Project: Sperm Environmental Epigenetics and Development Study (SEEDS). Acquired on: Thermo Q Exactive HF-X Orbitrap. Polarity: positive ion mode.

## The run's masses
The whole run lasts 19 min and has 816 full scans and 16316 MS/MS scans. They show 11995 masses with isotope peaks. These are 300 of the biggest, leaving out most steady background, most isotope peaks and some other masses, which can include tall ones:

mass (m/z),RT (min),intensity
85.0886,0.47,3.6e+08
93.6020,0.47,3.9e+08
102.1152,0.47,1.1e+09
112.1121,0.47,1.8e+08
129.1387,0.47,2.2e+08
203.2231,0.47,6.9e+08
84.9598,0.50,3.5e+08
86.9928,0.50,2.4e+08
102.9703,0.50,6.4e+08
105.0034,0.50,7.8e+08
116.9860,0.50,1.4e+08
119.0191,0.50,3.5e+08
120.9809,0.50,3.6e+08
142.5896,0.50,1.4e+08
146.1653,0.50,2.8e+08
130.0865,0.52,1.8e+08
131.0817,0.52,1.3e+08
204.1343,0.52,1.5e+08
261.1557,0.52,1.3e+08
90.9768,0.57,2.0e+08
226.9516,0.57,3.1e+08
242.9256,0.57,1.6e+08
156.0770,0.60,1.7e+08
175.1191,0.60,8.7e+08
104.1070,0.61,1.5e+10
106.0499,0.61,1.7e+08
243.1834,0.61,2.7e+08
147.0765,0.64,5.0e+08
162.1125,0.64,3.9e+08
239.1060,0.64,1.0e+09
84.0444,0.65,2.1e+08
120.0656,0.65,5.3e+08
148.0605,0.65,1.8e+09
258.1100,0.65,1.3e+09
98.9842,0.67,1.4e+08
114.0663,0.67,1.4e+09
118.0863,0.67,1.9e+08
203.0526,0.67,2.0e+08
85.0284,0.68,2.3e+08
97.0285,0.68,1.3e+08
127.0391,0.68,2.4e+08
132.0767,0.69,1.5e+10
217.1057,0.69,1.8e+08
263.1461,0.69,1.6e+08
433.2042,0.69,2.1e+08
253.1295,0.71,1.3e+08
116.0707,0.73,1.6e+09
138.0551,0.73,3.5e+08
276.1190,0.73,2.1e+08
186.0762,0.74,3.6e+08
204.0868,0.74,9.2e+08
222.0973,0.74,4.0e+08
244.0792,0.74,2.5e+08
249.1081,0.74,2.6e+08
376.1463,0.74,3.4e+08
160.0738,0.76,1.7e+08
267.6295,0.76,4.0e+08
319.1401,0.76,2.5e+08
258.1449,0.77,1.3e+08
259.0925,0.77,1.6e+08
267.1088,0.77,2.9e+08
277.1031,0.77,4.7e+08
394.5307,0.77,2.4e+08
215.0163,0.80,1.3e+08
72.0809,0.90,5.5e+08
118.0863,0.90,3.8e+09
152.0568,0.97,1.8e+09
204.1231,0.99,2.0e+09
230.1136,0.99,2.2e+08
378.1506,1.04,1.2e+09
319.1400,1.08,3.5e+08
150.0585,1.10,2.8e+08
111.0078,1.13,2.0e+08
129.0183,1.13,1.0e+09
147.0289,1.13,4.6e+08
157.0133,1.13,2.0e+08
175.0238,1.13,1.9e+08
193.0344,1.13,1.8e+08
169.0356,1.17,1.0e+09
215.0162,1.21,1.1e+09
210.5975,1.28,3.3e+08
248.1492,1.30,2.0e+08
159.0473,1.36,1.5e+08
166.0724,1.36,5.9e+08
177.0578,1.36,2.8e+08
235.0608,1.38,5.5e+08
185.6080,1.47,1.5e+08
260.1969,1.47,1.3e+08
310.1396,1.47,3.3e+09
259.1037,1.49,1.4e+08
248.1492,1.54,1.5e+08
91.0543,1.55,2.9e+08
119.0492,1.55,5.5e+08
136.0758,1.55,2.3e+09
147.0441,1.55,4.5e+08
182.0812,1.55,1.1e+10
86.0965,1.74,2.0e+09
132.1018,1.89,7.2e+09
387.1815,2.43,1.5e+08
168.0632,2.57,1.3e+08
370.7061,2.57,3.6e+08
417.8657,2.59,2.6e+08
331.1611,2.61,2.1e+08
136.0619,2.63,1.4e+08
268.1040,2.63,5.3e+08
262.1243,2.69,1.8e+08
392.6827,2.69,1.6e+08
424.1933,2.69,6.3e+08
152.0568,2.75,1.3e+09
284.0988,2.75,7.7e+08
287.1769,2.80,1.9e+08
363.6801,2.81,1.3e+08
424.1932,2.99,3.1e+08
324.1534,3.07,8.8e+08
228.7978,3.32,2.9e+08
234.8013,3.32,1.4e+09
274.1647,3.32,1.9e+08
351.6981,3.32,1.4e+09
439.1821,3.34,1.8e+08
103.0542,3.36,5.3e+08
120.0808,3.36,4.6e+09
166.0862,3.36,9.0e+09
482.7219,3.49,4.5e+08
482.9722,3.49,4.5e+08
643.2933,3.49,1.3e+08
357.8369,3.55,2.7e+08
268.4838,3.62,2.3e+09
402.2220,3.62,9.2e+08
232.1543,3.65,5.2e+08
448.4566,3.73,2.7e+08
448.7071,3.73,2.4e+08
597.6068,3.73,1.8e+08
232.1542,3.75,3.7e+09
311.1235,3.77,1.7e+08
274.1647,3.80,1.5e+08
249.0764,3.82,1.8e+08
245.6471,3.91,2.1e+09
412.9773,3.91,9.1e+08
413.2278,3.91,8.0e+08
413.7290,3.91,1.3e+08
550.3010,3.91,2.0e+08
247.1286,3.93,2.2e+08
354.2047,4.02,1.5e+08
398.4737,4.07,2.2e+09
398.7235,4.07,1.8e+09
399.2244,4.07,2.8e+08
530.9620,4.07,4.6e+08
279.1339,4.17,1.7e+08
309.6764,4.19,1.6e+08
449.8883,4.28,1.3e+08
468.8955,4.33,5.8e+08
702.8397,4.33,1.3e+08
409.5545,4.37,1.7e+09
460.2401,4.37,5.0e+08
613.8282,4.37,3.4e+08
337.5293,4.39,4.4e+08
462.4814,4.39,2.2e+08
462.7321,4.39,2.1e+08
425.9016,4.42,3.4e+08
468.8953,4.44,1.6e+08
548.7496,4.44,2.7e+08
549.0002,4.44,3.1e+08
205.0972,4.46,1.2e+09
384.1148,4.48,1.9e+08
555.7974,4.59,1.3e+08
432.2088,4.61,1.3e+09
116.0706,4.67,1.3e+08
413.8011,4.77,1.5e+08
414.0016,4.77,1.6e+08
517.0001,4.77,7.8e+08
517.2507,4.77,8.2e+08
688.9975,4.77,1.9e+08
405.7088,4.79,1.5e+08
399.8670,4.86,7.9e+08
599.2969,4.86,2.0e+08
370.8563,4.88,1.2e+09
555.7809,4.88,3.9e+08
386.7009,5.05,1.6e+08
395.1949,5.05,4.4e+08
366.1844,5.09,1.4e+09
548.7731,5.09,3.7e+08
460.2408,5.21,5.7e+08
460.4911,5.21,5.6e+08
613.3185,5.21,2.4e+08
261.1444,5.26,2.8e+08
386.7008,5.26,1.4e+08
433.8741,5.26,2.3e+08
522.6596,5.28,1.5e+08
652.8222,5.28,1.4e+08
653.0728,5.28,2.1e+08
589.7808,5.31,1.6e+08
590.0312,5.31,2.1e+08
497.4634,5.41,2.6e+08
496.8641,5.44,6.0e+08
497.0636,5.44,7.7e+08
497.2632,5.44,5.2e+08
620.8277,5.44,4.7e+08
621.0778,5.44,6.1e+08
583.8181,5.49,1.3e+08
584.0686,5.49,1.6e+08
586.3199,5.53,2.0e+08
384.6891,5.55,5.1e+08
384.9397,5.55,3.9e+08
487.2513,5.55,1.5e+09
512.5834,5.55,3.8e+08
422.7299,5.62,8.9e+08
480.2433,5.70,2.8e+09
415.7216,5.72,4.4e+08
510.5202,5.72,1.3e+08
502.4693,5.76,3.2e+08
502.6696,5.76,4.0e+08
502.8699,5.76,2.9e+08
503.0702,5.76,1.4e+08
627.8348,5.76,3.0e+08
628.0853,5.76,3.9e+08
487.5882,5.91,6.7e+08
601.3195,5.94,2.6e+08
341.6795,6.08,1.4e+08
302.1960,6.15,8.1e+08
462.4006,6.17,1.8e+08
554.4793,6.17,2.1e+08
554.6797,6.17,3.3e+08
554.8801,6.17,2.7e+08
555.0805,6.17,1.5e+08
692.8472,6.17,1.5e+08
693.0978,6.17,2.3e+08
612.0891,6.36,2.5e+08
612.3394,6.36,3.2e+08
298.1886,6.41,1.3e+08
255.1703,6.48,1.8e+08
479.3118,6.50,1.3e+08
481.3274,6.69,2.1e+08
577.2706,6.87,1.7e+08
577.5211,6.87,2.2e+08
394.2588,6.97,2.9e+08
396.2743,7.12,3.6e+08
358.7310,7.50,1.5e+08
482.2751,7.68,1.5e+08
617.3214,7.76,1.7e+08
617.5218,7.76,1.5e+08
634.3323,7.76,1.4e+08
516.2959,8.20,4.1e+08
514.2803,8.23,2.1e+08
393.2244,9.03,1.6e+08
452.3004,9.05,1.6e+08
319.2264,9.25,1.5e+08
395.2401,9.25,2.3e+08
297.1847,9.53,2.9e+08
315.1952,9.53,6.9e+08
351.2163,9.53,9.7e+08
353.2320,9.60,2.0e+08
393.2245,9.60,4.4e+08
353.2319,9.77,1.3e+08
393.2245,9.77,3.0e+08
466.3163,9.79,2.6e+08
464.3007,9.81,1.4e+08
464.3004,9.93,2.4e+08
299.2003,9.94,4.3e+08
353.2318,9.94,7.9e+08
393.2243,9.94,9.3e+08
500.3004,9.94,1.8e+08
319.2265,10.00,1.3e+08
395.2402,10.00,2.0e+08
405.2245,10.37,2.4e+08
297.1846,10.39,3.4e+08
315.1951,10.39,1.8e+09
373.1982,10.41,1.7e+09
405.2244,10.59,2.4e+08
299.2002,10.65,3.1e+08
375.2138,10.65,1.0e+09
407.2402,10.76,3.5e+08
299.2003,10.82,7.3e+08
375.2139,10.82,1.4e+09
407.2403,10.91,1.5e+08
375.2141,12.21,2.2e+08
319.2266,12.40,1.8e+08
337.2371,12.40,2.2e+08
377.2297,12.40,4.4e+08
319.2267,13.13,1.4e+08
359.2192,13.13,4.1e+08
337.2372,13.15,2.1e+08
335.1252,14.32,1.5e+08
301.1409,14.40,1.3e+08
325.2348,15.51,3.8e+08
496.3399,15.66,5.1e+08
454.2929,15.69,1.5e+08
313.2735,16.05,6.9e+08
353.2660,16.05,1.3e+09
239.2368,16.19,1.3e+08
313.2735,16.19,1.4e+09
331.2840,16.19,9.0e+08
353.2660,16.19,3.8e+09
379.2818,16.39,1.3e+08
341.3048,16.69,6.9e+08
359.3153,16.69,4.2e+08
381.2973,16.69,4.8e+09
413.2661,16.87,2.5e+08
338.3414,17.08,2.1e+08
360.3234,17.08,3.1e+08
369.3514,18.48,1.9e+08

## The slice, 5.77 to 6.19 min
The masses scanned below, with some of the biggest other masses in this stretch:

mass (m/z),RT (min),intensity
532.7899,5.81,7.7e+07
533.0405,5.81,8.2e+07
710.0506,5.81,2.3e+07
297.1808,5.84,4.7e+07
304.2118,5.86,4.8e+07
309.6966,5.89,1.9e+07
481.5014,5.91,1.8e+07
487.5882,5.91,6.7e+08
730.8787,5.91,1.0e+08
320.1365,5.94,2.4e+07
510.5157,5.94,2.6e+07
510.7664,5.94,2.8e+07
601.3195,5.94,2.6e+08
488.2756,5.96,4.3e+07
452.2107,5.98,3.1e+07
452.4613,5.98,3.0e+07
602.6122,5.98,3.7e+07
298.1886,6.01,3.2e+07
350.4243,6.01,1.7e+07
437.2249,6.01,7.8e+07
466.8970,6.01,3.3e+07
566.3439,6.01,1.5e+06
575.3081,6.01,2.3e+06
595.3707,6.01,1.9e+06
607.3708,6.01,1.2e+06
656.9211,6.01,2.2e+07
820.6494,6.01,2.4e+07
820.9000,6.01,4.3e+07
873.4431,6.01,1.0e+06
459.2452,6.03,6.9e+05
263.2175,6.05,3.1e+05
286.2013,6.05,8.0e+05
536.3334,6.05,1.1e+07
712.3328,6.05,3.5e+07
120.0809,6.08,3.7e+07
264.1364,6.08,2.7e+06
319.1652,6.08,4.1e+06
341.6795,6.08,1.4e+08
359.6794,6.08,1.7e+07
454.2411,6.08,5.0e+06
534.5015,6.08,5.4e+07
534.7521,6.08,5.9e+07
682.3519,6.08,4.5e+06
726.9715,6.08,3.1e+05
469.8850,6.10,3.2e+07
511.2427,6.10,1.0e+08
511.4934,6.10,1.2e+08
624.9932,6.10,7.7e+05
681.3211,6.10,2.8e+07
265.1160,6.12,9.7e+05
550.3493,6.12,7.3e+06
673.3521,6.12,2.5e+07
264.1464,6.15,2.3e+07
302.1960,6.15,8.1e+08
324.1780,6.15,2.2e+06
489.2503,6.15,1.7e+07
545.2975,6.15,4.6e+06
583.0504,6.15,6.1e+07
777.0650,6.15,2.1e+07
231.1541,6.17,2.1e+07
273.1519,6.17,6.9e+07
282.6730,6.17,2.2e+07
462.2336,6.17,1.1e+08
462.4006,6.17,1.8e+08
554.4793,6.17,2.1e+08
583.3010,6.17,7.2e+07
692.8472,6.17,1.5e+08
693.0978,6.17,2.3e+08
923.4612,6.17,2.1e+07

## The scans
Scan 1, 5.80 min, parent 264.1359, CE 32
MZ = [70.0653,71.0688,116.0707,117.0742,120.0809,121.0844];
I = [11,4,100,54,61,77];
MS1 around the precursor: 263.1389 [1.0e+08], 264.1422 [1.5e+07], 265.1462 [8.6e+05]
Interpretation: Small ions: 120.0809 C8H10N+, 116.0707 C5H10NO2+, 70.0653 C4H8N+. The spectrum may be mixed.

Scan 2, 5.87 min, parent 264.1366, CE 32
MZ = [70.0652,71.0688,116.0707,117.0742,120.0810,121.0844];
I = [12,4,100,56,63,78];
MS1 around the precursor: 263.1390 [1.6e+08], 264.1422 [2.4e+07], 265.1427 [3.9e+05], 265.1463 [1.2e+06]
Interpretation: Small ions: 120.0810 C8H10N+, 116.0707 C5H10NO2+, 70.0652 C4H8N+. The spectrum may be mixed.

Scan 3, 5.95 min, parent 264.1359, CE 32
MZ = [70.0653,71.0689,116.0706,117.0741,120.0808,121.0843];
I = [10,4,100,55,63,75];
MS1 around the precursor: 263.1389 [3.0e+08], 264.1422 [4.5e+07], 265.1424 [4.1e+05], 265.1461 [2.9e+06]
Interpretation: Small ions: 120.0808 C8H10N+, 116.0706 C5H10NO2+, 70.0653 C4H8N+. The spectrum may be mixed.

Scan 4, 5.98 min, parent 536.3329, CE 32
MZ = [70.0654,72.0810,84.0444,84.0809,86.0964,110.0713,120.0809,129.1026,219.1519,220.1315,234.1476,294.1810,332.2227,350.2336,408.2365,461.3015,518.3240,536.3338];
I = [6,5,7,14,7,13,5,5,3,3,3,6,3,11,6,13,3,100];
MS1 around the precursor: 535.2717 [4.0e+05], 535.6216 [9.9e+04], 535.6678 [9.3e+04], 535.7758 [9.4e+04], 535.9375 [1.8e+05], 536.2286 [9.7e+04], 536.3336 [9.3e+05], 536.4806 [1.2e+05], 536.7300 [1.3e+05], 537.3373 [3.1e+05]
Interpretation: Tentative composition C28H46N3O7+. Confidence 0.59.
Peak formulas, by exact mass:
  70.0654: C4H8N+
  72.0810: C4H10N+
  84.0444: C4H6NO+
  84.0809: C5H10N+
  86.0964: C5H12N+
  110.0713: C5H8N3+
  120.0809: C8H10N+
  129.1026: C6H13N2O+
  294.1810: C15H24N3O3+
  332.2227: C20H30NO3+
  350.2336: C20H32NO4+ loss of C8H14N2O3
  461.3015: C26H41N2O5+ loss of C2H5NO2
  518.3240: C28H44N3O6+ loss of H2O
  536.3338: C28H46N3O7+ precursor

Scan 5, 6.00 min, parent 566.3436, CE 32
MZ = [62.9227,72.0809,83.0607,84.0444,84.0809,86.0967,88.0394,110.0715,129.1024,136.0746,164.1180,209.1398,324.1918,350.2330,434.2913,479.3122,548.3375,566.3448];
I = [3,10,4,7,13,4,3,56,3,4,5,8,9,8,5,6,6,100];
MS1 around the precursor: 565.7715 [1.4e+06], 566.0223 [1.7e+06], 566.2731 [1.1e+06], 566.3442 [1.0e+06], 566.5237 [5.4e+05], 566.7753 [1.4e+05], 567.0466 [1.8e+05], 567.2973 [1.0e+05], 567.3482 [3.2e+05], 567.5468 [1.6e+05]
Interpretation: Ranked ion formulas (unconfirmed): C29H48N3O8+, score 0.71. Top candidate: [M+H]+ of C29H47N3O8. Assuming C29H48N3O8+: assigned product ions: 479.3122 C26H43N2O6+, 434.2913 C25H40NO5+, 350.2330 C20H32NO4+, 324.1918 C16H26N3O4+, 164.1180 C9H14N3+, 129.1024 C6H13N2O+, 110.0715 C5H8N3+, 88.0394 C3H6NO2+, 86.0967 C5H12N+, 84.0809 C5H10N+, 84.0444 C4H6NO+, 83.0607 C4H7N2+, 72.0809 C4H10N+. The spectrum may be mixed.

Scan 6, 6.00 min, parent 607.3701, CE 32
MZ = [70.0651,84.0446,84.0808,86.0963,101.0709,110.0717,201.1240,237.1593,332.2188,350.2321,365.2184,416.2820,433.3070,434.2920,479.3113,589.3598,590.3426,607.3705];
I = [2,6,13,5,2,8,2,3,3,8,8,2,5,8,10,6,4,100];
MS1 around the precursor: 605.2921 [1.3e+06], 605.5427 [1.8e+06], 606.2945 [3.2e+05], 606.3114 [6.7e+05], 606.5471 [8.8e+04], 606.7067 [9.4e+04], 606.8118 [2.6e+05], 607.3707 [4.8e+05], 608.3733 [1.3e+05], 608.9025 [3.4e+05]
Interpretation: Losses from the precursor: NH3 to 590.3426, H2O to 589.3598. Ranked ion formulas (unconfirmed): C31H51N4O8+, score 0.87. Top candidate: [M+H]+ of C31H50N4O8. Assuming C31H51N4O8+: assigned product ions: 590.3426 C31H48N3O8+, 589.3598 C31H49N4O7+, 479.3113 C26H43N2O6+, 434.2920 C25H40NO5+, 433.3070 C25H41N2O4+, 350.2321 C20H32NO4+, 332.2188 C15H30N3O5+, 237.1593 C13H21N2O2+, 201.1240 C9H17N2O3+, 110.0717 C5H8N3+, 101.0709 C4H9N2O+, 86.0963 C5H12N+, 84.0808 C5H10N+, 84.0446 C4H6NO+, 70.0651 C4H8N+.

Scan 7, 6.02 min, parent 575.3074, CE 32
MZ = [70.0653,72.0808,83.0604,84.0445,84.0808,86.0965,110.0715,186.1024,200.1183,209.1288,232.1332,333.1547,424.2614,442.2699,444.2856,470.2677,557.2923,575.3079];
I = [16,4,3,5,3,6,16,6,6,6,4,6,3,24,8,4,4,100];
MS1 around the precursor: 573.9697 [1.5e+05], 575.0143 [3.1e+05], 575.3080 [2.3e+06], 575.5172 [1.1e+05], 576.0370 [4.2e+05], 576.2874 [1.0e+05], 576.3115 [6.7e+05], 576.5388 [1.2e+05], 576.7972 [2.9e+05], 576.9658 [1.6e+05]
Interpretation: Small ions: 110.0715 C5H8N3+, 86.0965 C5H12N+, 84.0808 C5H10N+, 84.0445 C4H6NO+, 83.0604 C4H7N2+, 72.0808 C4H10N+, 70.0653 C4H8N+. Ranked ion formulas (unconfirmed): C29H43N4O8+, score 0.36.

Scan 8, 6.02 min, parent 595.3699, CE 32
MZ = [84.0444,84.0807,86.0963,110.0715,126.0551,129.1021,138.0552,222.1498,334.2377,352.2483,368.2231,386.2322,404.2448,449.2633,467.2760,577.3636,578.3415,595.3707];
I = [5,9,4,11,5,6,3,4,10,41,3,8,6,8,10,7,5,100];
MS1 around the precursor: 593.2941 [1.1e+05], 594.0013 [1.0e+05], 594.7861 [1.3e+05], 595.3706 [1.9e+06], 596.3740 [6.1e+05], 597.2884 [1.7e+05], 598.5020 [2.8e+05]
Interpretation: Small ions: 138.0552 C7H8NO2+, 129.1021 C6H13N2O+, 126.0551 C6H8NO2+, 110.0715 C5H8N3+, 86.0963 C5H12N+, 84.0807 C5H10N+, 84.0444 C4H6NO+.

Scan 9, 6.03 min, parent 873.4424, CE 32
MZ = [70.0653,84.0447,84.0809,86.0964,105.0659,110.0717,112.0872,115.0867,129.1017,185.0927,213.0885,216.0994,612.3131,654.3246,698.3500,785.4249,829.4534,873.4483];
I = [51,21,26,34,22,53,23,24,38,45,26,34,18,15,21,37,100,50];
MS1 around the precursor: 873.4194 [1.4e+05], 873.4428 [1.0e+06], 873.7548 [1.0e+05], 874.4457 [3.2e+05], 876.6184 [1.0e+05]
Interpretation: Losses from the precursor: CO2 to 829.4534. Small ions: 115.0867 C5H11N2O+, 112.0872 C5H10N3+, 110.0717 C5H8N3+, 105.0659 C3H9N2O2+, 86.0964 C5H12N+, 84.0809 C5H10N+, 84.0447 C4H6NO+, 70.0653 C4H8N+.

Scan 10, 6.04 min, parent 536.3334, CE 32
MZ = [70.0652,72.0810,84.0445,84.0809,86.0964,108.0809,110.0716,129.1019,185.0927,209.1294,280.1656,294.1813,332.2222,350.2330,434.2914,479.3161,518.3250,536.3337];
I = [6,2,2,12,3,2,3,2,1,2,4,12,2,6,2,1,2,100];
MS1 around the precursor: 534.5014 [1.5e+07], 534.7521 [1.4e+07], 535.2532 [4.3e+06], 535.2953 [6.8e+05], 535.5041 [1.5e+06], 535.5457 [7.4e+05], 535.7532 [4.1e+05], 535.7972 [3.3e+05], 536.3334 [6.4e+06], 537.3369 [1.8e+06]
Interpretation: Ranked ion formulas (unconfirmed): C28H46N3O7+, score 0.80. Top candidate: [M+H]+ of C28H45N3O7. Assuming C28H46N3O7+: fragment formulas: 434.2914 C25H40NO5+, 350.2330 C20H32NO4+, 332.2222 C20H30NO3+, 294.1813 C15H24N3O3+, 280.1656 C14H22N3O3+, 209.1294 C11H17N2O2+, 185.0927 C8H13N2O3+, 129.1019 C6H13N2O+, 110.0716 C5H8N3+, 108.0809 C7H10N+, 86.0964 C5H12N+, 84.0809 C5H10N+, 84.0445 C4H6NO+, 72.0810 C4H10N+, 70.0652 C4H8N+.

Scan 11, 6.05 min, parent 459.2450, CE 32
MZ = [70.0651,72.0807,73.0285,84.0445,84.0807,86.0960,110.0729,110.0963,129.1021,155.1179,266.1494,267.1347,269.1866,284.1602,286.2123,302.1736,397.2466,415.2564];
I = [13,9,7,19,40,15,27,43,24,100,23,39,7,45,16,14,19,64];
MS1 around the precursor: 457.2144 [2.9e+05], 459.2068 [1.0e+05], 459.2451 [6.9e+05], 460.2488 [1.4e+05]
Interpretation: Losses from the precursor: CO2 to 415.2564. Ranked ion formulas (unconfirmed): C20H35N4O8+, score 0.50. Top candidate: [M+H]+ of C20H34N4O8. Assuming C20H35N4O8+: peaks explained: 415.2564 C19H35N4O6+, 286.2123 C14H28N3O3+, 284.1602 C13H22N3O4+, 269.1866 C14H25N2O3+, 267.1347 C13H19N2O4+, 266.1494 C13H20N3O3+, 155.1179 C8H15N2O+, 129.1021 C6H13N2O+, 110.0963 C7H12N+, 86.0960 C5H12N+, 84.0807 C5H10N+, 84.0445 C4H6NO+, 73.0285 C3H5O2+, 72.0807 C4H10N+, 70.0651 C4H8N+.

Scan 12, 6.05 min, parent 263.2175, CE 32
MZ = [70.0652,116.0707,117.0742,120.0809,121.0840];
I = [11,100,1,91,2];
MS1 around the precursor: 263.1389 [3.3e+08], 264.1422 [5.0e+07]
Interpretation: Unassigned. The spectrum may be mixed.

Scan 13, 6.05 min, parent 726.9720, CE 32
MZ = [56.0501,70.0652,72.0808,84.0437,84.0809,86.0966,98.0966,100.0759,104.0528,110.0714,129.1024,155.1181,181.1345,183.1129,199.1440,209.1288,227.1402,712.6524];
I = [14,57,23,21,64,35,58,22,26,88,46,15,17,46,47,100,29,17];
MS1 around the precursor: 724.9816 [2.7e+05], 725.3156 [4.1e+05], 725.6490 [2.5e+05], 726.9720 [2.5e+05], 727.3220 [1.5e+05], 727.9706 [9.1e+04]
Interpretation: Small ions: 155.1181 C8H15N2O+, 129.1024 C6H13N2O+, 110.0714 C5H8N3+, 100.0759 C5H10NO+, 98.0966 C6H12N+, 86.0966 C5H12N+, 84.0809 C5H10N+, 72.0808 C4H10N+, 70.0652 C4H8N+, 56.0501 C3H6N+.

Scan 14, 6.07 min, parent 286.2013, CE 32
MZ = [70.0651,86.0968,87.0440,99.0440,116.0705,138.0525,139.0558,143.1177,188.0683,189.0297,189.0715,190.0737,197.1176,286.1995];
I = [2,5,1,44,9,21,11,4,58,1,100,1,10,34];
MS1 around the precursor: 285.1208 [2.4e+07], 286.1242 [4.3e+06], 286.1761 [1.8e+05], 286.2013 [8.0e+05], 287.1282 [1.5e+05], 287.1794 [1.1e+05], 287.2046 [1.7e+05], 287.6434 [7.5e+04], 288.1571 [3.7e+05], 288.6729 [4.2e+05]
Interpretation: Tentative composition C15H28NO4+. A better scan would help confirm this. The spectrum may be mixed.

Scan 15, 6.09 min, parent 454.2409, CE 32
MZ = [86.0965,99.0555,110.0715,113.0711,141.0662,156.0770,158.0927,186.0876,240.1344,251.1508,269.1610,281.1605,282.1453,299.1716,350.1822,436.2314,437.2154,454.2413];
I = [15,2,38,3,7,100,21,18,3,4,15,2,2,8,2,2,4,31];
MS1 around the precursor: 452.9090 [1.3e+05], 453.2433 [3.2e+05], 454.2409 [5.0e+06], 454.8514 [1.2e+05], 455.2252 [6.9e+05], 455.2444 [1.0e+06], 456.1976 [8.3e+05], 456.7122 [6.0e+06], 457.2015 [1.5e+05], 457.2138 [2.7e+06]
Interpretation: Likely formula C19H31N7O6 ([M+H]+, ion C19H32N7O6+). Confidence 1.00. Class: Polypeptides.
Possible structures for C19H31N7O6 [M+H]+ (probability):
  CC(C)CC(NC(=O)C(C)NC(=O)C(N)CC(N)=O)C(=O)NC(Cc1cnc[nH]1)C(=O)O (in silico): 0.13
  other: 0.87
Peak formulas, by exact mass:
  86.0965: C5H12N+
  110.0715: C5H8N3+
  141.0662: C6H9N2O2+
  156.0770: C6H10N3O2+
  158.0927: C6H12N3O2+
  186.0876: C7H12N3O3+
  269.1610: C12H21N4O3+ loss of C7H11N3O3
  299.1716: C13H23N4O4+ loss of C6H9N3O2
  454.2413: C19H32N7O6+ precursor

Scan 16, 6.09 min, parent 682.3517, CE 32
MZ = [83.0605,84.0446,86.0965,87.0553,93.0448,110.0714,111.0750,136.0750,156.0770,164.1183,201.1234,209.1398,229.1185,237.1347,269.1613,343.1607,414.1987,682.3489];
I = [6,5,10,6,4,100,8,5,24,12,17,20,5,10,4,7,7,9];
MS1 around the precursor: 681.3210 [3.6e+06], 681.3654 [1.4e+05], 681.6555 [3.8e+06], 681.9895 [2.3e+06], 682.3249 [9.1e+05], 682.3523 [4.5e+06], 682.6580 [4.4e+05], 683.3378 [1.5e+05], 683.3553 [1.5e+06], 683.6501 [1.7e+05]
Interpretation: Likely formula C29H47N9O10 ([M+H]+, ion C29H48N9O10+). Confidence 0.93.
Peak formulas, by exact mass:
  83.0605: C4H7N2+
  84.0446: C4H6NO+
  86.0965: C5H12N+
  87.0553: C3H7N2O+
  93.0448: C5H5N2+
  110.0714: C5H8N3+
  136.0750: C8H10NO+
  156.0770: C6H10N3O2+
  164.1183: C9H14N3+
  201.1234: C9H17N2O3+
  209.1398: C10H17N4O+
  229.1185: C10H17N2O4+
  237.1347: C11H17N4O2+
  269.1613: C12H21N4O3+
  682.3489: C29H48N9O10+ precursor

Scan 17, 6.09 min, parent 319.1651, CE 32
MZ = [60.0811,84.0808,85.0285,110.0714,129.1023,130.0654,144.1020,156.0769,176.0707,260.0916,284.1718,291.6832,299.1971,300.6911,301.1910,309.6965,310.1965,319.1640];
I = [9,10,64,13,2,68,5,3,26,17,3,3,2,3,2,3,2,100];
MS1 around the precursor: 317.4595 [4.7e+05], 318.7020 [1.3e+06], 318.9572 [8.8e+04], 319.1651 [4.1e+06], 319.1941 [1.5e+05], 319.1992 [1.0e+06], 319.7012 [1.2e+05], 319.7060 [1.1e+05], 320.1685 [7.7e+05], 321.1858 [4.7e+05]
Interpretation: [M+H]+ of C17H22N2O4; best candidate, uncertain: C[N+](C)(C)CC(CC(=O)[O-])OC(=O)Cc1c[nH]c2ccccc12. Confidence 0.64.
Possible structures for C17H22N2O4 [M+H]+ (probability):
  C[N+](C)(C)CC(CC(=O)[O-])OC(=O)Cc1c[nH]c2ccccc12: 0.64
  other: 0.36
Peak formulas, by exact mass:
  60.0811: C3H10N+
  84.0808: C5H10N+
  85.0285: C4H5O2+
  130.0654: C9H8N+ loss of C8H15NO4
  144.1020: C7H14NO2+ loss of C10H9NO2
  176.0707: C10H10NO2+ loss of C7H13NO2
  260.0916: C14H14NO4+ loss of C3H9N
  319.1640: C17H23N2O4+ precursor

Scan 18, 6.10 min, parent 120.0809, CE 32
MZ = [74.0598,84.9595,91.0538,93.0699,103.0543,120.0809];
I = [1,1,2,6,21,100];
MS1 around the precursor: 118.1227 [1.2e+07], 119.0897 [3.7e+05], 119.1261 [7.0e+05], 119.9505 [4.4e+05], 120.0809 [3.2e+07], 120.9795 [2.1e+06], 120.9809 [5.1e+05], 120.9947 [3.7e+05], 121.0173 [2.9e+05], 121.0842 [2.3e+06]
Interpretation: Ion formula C8H10N+; adduct and structure open. Confidence 1.00.
Peak formulas, by exact mass:
  91.0538: C7H7+ loss of CH3N
  93.0699: C7H9+ loss of HCN
  103.0543: C8H7+ loss of NH3
  120.0809: C8H10N+ precursor

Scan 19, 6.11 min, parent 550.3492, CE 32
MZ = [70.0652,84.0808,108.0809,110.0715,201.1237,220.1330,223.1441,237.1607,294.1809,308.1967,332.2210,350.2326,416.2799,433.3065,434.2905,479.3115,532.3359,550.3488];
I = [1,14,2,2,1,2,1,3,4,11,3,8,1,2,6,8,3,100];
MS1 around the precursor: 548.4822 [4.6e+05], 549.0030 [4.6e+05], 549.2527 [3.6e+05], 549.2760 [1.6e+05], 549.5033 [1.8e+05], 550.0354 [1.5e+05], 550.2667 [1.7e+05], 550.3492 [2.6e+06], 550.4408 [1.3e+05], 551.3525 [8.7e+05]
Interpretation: Tentative composition C29H48N3O7+. Confidence 0.63.
Peak formulas, by exact mass:
  70.0652: C4H8N+
  84.0808: C5H10N+
  108.0809: C7H10N+
  110.0715: C5H8N3+
  201.1237: C9H17N2O3+
  220.1330: C13H18NO2+
  223.1441: C12H19N2O2+
  237.1607: C13H21N2O2+
  294.1809: C15H24N3O3+
  308.1967: C16H26N3O3+
  332.2210: C20H30NO3+
  350.2326: C20H32NO4+
  416.2799: C25H38NO4+ loss of C4H10N2O3
  433.3065: C25H41N2O4+ loss of C4H7NO3
  434.2905: C25H40NO5+ loss of C4H8N2O2
  479.3115: C26H43N2O6+ loss of C3H5NO
  550.3488: C29H48N3O7+ precursor

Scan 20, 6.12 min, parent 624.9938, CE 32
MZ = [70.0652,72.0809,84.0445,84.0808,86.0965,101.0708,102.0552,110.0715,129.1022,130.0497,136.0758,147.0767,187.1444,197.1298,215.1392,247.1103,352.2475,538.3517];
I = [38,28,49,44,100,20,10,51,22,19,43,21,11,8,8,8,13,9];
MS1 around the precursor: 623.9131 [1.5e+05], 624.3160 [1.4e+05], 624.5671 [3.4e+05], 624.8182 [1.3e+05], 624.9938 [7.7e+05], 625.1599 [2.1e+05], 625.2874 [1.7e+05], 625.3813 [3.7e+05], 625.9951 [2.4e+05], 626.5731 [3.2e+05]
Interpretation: Small ions: 147.0767 C5H11N2O3+, 136.0758 C8H10NO+, 130.0497 C5H8NO3+, 129.1022 C6H13N2O+, 110.0715 C5H8N3+, 102.0552 C4H8NO2+, 101.0708 C4H9N2O+, 86.0965 C5H12N+, 84.0808 C5H10N+, 84.0445 C4H6NO+, 72.0809 C4H10N+, 70.0652 C4H8N+. The spectrum may be mixed.

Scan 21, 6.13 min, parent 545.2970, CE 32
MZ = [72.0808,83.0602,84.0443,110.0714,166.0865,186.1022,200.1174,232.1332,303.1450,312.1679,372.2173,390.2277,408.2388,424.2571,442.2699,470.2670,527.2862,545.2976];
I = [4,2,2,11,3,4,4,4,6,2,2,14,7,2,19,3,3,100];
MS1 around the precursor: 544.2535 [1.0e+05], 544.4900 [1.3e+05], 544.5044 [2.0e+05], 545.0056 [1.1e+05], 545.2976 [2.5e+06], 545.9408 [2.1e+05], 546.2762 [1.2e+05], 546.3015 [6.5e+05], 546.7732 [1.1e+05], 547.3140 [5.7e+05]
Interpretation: Tentative composition C28H41N4O7+. Confidence 0.51.
Peak formulas, by exact mass:
  72.0808: C4H10N+
  83.0602: C4H7N2+
  84.0443: C4H6NO+
  110.0714: C5H8N3+
  166.0865: C9H12NO2+
  186.1022: C11H12N3+
  232.1332: C14H18NO2+
  312.1679: C15H24N2O5+•
  372.2173: C22H30NO4+ loss of C6H11N3O3
  390.2277: C22H32NO5+ loss of C6H9N3O2
  408.2388: C22H34NO6+ loss of C6H7N3O
  424.2571: C22H36N2O6+•
  442.2699: C25H36N3O4+ loss of C3H5NO3
  527.2862: C28H39N4O6+ loss of H2O
  545.2976: C28H41N4O7+ precursor

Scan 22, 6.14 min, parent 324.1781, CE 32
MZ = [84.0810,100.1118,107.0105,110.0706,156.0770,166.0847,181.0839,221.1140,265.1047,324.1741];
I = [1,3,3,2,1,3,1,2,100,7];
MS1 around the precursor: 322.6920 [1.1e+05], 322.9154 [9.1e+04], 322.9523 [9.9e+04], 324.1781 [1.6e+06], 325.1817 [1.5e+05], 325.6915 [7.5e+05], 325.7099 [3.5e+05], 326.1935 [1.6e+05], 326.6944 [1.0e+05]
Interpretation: Probably CAR 8:1;O, C15H27NO5, as [M+Na]+. Confidence 0.79.
Peak formulas, by exact mass:
  265.1047: C12H18NaO5+ loss of C3H9N

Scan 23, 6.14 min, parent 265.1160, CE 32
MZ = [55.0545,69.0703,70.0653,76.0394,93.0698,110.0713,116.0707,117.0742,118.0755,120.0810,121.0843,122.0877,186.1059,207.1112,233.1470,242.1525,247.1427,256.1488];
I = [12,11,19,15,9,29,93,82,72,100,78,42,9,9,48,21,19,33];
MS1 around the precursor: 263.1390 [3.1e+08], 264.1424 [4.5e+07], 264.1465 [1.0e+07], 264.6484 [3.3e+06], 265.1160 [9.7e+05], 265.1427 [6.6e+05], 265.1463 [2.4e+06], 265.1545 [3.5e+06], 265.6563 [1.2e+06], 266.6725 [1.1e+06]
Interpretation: Tentative composition C11H18N2NaO4+. Confidence 0.57. The spectrum may be mixed.
Peak formulas, by exact mass:
  55.0545: C4H7+
  69.0703: C5H9+ loss of C6H9N2NaO4
  70.0653: C4H8N+ loss of C7H10NNaO4
  76.0394: C2H6NO2+ loss of C9H12NNaO2
  93.0698: C7H9+ loss of C4H9N2NaO4
  116.0707: C5H10NO2+ loss of C6H8NNaO2
  120.0810: C8H10N+ loss of C3H8NNaO4
  207.1112: C9H16N2NaO2+ loss of C2H2O2

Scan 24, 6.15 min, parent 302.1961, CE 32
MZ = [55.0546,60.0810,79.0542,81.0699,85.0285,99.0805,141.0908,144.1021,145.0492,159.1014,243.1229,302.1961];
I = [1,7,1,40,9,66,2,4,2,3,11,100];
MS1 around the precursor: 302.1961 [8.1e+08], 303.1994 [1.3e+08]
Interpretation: Elutes with scan 22, and the two masses fit one molecule, C15H27NO5, as [M+Na]+ there and [M+H]+ here. The ion is then C15H28NO5+.
Possible structures for C15H27NO5 [M+H]+ (probability):
  CC1CCCC(CC(=O)OC(CC(=O)[O-])C[N+](C)(C)C)O1 (in silico): 0.12
  CCC1CCC(CC(=O)OC(CC(=O)[O-])C[N+](C)(C)C)O1 (in silico): 0.03
  other: 0.85
Peak formulas, by exact mass:
  60.0810: C3H10N+
  81.0699: C6H9+
  85.0285: C4H5O2+
  99.0805: C6H11O+
  144.1021: C7H14NO2+ loss of C8H14O3
  159.1014: C8H15O3+ loss of C7H13NO2
  243.1229: C12H19O5+ loss of C3H9N
  302.1961: C15H28NO5+ precursor

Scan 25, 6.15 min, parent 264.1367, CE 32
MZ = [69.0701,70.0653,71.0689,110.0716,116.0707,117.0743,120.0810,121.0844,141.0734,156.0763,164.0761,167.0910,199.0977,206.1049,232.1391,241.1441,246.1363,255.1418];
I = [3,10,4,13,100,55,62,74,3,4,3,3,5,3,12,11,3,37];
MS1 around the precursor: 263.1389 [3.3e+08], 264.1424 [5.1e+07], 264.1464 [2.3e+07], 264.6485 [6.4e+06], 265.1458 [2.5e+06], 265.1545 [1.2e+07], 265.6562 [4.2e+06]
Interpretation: Small ions: 120.0810 C8H10N+, 116.0707 C5H10NO2+, 70.0653 C4H8N+. The spectrum may be mixed.

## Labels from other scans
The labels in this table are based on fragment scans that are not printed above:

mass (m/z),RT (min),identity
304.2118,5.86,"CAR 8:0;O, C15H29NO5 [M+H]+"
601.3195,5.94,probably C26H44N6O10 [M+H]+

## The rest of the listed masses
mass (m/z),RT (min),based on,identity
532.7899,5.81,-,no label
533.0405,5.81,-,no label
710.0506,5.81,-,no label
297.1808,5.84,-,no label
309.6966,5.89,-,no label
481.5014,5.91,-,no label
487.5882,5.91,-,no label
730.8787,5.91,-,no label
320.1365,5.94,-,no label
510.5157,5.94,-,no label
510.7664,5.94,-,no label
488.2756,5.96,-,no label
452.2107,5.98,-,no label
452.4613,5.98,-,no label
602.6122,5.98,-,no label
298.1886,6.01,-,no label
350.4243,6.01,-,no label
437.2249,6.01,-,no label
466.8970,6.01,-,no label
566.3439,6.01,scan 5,no label
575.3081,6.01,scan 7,no label
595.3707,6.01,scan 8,no label
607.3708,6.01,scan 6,no label
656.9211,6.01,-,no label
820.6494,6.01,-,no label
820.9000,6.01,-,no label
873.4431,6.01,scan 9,no label
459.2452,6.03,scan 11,no label
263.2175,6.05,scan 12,no label
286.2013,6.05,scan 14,tentatively C15H28NO4+ (the spectrum may be mixed)
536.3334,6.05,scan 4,tentatively C28H46N3O7+
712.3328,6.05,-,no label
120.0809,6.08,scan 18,C8H10N+
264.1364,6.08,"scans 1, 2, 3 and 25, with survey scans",probably an isotope peak of 263.1389
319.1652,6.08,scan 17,"tentatively C[N+](C)(C)CC(CC(=O)[O-])OC(=O)Cc1c[nH]c2ccccc12, C17H22N2O4 [M+H]+"
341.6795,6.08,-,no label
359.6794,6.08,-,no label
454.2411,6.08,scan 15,probably C19H31N7O6 [M+H]+
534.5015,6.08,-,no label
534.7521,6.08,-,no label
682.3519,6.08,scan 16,probably C29H47N9O10 [M+H]+
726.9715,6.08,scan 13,no label
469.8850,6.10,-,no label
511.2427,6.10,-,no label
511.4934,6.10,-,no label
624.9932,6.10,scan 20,no label
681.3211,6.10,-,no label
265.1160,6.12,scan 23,tentatively C11H18N2NaO4+ (the spectrum may be mixed)
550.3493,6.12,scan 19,tentatively C29H48N3O7+
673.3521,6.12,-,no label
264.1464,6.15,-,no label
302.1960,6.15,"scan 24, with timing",probably [M+H]+ of the molecule that gives 324.1780 (likely CAR 8:1;O)
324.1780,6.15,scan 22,"likely CAR 8:1;O, C15H27NO5 [M+Na]+"
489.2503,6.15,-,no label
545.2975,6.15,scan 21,tentatively C28H41N4O7+
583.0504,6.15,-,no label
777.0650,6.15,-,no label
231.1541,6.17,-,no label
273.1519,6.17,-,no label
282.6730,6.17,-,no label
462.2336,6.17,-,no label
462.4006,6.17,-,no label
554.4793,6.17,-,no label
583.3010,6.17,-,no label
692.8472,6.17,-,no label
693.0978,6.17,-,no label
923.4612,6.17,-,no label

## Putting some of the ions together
- At 6.15 min, 2 masses probably come from one molecule, likely CAR 8:1;O (C15H27NO5): 324.1780 [M+Na]+ and 302.1960 [M+H]+.